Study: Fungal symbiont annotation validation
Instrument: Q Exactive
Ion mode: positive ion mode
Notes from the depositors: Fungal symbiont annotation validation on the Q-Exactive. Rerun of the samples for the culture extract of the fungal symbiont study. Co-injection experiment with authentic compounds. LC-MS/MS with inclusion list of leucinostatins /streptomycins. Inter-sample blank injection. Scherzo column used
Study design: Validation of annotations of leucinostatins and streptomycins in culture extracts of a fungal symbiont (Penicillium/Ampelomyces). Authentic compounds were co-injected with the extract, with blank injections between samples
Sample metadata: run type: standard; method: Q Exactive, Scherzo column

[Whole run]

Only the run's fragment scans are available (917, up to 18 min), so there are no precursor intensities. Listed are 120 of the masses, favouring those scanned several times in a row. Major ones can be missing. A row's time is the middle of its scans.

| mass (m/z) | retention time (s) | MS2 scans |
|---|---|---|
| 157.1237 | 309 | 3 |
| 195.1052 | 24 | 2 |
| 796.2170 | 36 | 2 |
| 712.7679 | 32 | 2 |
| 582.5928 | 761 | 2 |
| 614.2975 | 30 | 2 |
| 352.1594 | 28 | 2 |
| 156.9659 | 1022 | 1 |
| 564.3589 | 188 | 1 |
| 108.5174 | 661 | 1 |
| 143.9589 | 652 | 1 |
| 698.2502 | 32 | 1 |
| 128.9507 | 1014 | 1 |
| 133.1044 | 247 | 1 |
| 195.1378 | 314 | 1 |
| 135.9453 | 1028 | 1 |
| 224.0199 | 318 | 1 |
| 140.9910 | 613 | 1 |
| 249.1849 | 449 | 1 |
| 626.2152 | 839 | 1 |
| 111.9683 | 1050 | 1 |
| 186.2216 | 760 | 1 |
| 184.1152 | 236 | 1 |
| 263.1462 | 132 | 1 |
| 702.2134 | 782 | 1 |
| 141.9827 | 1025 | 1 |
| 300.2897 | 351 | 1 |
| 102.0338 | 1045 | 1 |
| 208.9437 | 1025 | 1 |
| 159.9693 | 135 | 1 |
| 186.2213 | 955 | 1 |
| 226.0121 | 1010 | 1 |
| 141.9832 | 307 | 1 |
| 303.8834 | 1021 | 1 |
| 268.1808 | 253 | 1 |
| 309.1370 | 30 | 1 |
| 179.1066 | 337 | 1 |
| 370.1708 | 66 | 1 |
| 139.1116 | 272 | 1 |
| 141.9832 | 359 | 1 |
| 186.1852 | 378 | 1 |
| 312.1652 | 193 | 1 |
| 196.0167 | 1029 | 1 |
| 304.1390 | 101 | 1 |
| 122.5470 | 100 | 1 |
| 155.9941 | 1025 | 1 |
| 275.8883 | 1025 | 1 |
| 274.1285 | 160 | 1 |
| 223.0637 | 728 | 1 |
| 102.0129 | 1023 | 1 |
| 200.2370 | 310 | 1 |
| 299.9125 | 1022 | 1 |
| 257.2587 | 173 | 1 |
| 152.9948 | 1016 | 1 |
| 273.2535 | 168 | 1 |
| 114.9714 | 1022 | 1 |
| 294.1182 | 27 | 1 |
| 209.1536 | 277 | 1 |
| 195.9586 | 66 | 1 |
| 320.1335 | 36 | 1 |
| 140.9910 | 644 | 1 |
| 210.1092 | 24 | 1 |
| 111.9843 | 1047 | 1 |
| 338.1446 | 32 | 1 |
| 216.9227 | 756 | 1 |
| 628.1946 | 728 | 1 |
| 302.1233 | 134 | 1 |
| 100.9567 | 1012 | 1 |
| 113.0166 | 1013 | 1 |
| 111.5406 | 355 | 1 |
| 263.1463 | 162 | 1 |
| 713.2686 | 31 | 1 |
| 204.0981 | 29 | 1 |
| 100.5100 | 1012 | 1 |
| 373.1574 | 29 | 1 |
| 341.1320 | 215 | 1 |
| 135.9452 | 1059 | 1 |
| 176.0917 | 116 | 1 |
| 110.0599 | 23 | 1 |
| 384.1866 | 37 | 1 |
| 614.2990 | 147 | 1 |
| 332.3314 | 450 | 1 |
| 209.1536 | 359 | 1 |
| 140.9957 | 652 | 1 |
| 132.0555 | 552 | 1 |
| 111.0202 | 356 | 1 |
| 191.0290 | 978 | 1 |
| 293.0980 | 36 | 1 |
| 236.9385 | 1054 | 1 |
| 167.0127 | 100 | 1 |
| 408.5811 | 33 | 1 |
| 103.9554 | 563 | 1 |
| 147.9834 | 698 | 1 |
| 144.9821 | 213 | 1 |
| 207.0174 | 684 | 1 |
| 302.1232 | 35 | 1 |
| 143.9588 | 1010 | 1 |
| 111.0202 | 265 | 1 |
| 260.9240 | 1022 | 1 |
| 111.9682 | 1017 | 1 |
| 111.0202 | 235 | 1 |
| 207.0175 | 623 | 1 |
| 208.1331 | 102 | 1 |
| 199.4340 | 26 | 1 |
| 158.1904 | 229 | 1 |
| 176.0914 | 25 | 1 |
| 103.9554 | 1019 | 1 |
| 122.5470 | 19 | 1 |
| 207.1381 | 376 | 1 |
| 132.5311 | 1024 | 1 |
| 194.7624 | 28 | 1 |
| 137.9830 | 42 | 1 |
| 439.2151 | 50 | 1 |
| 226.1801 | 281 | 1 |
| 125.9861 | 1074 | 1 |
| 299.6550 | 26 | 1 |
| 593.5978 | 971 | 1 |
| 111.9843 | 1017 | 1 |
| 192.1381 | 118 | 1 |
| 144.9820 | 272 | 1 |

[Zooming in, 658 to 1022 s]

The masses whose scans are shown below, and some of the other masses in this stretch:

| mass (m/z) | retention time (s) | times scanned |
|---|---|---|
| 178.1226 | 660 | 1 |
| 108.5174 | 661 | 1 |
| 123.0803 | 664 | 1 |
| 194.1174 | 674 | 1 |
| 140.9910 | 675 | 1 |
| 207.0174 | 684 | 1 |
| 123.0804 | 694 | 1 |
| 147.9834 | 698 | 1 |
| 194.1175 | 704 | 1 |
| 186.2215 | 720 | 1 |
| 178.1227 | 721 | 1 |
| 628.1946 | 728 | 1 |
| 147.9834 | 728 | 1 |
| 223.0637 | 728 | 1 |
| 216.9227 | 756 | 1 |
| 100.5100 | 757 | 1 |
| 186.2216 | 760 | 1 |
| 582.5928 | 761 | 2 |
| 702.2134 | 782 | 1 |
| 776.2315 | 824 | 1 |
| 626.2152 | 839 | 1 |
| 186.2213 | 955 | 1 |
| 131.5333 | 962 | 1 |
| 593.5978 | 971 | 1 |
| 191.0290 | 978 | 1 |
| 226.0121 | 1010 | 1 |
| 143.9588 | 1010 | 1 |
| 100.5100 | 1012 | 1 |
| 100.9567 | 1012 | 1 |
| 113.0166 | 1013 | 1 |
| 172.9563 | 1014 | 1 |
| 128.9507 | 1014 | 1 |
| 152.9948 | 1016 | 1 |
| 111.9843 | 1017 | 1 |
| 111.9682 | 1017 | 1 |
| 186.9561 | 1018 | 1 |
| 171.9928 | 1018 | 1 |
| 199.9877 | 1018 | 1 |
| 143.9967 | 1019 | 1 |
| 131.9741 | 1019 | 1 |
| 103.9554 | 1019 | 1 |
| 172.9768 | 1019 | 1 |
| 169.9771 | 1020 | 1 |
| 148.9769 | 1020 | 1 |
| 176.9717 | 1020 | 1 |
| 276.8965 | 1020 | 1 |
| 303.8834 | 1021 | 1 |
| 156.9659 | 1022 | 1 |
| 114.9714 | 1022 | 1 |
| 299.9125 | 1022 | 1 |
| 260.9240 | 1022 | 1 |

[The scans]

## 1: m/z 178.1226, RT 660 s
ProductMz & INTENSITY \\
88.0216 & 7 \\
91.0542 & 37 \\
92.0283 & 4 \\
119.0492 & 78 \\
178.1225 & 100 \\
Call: The ion is C11H16NO+.
Ranked candidates for C11H16NO [M]+:
  0.15 trimethyl(phenacyl)azanium, C[N+](C)(C)CC(=O)c1ccccc1
  0.05 (2-formylphenyl)methyl-trimethylazanium, C[N+](C)(C)Cc1ccccc1C=O
  0.80 something else
Assigned peaks:
  91.0542 C7H7+ loss of C4H9NO
  119.0492 C8H7O+ loss of C3H9N
  178.1225 precursor

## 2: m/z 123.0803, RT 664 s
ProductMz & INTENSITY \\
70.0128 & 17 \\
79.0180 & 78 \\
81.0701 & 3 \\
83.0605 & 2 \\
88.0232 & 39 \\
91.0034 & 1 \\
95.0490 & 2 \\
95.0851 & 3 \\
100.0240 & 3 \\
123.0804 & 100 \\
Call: Ion C8H11O+, likely [M+H]+ of C8H10O; structure open.
Assigned peaks:
  79.0180 C5H3O+ loss of C3H8
  81.0701 C6H9+ loss of C2H2O
  123.0804 precursor

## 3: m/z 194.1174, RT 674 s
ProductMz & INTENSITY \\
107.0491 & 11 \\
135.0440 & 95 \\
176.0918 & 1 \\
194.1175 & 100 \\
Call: The ion is C11H16NO2+.
Assigned peaks:
  107.0491 C7H7O+ loss of C4H9NO
  135.0440 C8H7O2+ loss of C3H9N
  194.1175 precursor

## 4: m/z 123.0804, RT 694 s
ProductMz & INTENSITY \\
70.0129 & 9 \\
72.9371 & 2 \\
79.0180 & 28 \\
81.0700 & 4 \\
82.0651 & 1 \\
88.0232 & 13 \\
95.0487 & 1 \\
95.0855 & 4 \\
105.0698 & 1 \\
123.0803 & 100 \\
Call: Ion C8H11O+, likely [M+H]+ of C8H10O; structure open.
Assigned peaks:
  79.0180 C5H3O+ loss of C3H8
  81.0700 C6H9+ loss of C2H2O
  95.0487 C6H7O+ loss of C2H4
  95.0855 C7H11+ loss of CO
  105.0698 C8H9+ loss of H2O
  123.0803 precursor

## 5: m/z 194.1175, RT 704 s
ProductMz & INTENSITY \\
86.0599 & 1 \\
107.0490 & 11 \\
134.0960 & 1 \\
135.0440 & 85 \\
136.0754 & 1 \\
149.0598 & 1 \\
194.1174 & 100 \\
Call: The ion is C11H16NO2+.
Assigned peaks:
  107.0490 C7H7O+ loss of C4H9NO
  135.0440 C8H7O2+ loss of C3H9N
  194.1174 precursor

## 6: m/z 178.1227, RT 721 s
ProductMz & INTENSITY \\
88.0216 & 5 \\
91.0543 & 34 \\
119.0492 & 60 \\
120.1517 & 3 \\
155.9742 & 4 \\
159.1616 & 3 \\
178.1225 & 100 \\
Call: The ion is C11H16NO+.
Assigned peaks:
  91.0543 C7H7+ loss of C4H9NO
  119.0492 C8H7O+ loss of C3H9N
  178.1225 precursor

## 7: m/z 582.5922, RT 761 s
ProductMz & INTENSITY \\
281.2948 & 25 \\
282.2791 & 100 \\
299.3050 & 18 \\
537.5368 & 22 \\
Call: Tentatively N-[2-(hexadecanoylamino)ethyl]octadecanamide, CCCCCCCCCCCCCCCCCC(=O)NCCNC(=O)CCCCCCCCCCCCCCC or a related isomer (C36H72N2O2, [M+NH4]+).
Ranked candidates for C36H72N2O2 [M+NH4]+:
  0.38 N-[2-(hexadecanoylamino)ethyl]octadecanamide, CCCCCCCCCCCCCCCCCC(=O)NCCNC(=O)CCCCCCCCCCCCCCC
  0.62 something else
Assigned peaks:
  281.2948 C18H37N2+
  282.2791 C18H36NO+
  299.3050 C18H39N2O+

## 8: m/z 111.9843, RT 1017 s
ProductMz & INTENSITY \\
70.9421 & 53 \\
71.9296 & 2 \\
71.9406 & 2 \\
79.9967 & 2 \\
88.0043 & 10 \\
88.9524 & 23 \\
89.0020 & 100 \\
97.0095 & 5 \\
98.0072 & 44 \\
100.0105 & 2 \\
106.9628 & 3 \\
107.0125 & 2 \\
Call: Reads as inorganic or metal-containing ion. This scan alone may not settle the call.

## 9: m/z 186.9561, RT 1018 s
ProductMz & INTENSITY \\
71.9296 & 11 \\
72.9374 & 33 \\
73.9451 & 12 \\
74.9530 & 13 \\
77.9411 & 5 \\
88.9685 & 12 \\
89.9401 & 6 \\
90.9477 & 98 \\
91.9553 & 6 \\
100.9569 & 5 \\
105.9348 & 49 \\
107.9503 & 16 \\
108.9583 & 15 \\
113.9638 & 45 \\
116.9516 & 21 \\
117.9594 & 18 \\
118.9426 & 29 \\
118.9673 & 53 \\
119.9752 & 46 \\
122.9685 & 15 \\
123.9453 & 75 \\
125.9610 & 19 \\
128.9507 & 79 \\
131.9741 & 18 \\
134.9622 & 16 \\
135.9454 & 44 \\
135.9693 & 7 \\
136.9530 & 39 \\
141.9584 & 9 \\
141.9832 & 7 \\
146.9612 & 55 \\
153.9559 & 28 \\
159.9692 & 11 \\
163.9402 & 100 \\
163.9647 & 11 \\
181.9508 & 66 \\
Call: Reads as inorganic or metal-containing ion.

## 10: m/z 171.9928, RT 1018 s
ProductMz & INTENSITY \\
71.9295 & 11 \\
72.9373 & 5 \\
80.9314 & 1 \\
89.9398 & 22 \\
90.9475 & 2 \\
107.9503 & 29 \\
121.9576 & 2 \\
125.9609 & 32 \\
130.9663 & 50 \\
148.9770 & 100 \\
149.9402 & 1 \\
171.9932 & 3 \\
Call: Reads as inorganic or metal-containing ion.

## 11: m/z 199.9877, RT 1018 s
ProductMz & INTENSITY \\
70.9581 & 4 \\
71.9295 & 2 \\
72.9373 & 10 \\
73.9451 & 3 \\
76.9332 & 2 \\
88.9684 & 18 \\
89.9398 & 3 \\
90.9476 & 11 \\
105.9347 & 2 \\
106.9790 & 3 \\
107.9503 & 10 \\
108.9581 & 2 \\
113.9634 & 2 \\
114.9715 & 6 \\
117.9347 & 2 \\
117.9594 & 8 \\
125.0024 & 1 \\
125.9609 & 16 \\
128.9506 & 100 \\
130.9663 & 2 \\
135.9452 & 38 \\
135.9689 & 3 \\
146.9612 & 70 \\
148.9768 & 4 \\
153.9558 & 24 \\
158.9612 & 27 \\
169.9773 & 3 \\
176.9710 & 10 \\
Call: Reads as inorganic or metal-containing ion.

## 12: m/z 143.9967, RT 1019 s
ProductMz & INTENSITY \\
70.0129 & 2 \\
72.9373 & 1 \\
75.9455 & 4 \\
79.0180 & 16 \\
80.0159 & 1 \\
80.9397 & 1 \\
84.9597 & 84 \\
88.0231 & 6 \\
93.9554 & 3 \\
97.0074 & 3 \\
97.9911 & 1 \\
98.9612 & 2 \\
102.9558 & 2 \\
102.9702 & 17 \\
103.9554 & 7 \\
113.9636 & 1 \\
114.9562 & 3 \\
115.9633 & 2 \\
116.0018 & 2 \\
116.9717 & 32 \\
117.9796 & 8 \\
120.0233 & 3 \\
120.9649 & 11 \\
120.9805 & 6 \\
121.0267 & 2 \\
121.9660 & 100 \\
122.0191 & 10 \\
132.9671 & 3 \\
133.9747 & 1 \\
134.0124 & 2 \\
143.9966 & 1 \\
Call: Reads as inorganic or metal-containing ion.

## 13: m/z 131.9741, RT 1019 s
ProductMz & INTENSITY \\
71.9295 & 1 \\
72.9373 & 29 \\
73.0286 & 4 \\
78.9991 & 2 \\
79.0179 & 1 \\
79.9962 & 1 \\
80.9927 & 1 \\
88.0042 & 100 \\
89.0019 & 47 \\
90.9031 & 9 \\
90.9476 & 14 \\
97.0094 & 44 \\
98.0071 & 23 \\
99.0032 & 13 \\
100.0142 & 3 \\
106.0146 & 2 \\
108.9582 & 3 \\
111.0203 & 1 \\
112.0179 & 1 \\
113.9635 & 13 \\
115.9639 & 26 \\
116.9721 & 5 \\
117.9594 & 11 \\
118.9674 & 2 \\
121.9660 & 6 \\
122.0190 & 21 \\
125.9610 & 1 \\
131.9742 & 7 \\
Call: Reads as iron adduct ion (FeC2H6NO2+).

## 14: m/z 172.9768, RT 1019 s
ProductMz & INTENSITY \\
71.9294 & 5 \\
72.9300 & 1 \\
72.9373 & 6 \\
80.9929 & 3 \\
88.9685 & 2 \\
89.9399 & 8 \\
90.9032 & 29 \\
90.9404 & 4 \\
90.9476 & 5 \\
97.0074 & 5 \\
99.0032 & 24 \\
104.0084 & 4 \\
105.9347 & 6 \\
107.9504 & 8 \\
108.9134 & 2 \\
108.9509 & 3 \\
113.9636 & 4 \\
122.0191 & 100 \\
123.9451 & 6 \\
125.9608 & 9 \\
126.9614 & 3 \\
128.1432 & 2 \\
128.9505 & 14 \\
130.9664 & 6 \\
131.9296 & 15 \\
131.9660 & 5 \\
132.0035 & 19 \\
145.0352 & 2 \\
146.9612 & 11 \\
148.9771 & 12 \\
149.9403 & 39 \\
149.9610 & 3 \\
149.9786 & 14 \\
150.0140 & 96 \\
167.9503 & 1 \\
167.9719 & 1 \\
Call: Reads as inorganic or metal-containing ion.

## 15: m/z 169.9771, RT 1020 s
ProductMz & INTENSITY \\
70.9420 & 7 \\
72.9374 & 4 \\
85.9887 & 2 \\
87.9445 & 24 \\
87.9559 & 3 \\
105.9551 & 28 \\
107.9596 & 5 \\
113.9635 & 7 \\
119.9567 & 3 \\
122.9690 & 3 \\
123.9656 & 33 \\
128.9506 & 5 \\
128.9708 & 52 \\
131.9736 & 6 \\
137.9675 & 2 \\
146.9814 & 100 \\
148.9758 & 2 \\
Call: Reads as inorganic or metal-containing ion.

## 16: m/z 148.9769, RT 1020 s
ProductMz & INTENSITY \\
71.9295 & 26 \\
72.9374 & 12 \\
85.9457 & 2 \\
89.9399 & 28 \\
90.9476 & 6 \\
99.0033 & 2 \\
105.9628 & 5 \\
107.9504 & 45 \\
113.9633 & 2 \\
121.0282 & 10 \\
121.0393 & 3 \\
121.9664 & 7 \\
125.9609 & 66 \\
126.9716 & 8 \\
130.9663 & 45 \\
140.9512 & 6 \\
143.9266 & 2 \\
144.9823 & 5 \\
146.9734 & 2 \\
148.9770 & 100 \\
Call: Reads as inorganic or metal-containing ion.

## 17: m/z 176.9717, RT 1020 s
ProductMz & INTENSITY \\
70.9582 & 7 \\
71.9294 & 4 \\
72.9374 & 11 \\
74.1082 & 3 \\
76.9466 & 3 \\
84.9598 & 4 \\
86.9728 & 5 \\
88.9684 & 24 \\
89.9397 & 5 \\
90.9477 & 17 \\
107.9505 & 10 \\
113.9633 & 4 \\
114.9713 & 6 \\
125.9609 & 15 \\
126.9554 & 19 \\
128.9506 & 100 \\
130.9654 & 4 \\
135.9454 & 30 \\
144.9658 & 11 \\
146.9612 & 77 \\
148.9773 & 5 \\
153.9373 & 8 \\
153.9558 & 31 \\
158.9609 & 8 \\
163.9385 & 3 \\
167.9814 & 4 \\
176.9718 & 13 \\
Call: Reads as inorganic or metal-containing ion.

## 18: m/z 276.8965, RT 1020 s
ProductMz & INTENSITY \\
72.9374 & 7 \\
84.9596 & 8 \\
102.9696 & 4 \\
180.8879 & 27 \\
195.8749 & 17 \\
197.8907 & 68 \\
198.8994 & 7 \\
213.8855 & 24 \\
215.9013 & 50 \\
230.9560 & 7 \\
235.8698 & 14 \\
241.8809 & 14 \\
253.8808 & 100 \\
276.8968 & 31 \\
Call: Reads as inorganic or metal-containing ion.

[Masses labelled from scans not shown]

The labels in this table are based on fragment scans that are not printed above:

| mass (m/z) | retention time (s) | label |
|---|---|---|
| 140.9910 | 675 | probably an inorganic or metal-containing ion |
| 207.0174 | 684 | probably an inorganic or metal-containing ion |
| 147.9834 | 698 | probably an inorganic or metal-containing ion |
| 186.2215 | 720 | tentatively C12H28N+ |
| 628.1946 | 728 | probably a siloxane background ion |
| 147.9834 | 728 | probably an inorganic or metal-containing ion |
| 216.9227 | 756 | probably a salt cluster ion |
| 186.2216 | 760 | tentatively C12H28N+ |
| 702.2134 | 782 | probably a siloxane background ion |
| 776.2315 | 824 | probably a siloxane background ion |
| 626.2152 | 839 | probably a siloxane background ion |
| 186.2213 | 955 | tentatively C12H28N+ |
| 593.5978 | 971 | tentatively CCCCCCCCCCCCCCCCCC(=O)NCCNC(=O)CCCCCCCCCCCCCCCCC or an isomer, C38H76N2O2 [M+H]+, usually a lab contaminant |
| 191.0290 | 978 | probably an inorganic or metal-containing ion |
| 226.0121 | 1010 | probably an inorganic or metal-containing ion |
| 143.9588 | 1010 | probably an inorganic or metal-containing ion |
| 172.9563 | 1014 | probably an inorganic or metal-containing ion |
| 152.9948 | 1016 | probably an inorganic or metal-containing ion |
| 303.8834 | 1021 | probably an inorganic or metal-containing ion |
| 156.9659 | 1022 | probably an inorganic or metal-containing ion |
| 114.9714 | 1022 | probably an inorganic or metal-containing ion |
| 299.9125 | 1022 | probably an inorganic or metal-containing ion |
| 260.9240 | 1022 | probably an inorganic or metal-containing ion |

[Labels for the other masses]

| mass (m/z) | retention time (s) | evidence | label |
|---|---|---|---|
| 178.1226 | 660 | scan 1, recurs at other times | C11H16NO+ (perhaps background, or a peak's tail) |
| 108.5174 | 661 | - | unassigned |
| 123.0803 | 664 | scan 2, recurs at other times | probably C8H10O [M+H]+ (perhaps background, or a peak's tail) |
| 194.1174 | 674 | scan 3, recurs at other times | C11H16NO2+ (perhaps background, or a peak's tail) |
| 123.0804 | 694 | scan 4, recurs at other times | probably C8H10O [M+H]+ (perhaps background, or a peak's tail) |
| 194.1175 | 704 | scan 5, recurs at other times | C11H16NO2+ (perhaps background, or a peak's tail) |
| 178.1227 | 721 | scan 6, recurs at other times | C11H16NO+ (perhaps background, or a peak's tail) |
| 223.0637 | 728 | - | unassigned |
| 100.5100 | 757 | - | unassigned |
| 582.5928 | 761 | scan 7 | tentatively N-[2-(hexadecanoylamino)ethyl]octadecanamide or an isomer, C36H72N2O2 [M+NH4]+, usually a lab contaminant |
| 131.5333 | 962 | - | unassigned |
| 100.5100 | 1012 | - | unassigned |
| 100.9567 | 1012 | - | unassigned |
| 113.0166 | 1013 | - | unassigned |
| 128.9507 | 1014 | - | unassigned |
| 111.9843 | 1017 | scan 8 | probably an inorganic or metal-containing ion |
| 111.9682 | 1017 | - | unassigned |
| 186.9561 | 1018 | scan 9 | probably an inorganic or metal-containing ion |
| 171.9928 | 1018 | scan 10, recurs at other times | probably an inorganic or metal-containing ion (perhaps background, or a peak's tail) |
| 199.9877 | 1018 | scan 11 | probably an inorganic or metal-containing ion |
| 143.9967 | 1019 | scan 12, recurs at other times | probably an inorganic or metal-containing ion (perhaps background, or a peak's tail) |
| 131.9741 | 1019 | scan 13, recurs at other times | probably an iron adduct ion (perhaps background, or a peak's tail) |
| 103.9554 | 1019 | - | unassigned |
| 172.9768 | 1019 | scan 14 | probably an inorganic or metal-containing ion |
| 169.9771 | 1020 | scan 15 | probably an inorganic or metal-containing ion |
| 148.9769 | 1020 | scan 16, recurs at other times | probably an inorganic or metal-containing ion (perhaps background, or a peak's tail) |
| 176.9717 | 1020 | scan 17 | probably an inorganic or metal-containing ion |
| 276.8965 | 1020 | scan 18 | probably an inorganic or metal-containing ion |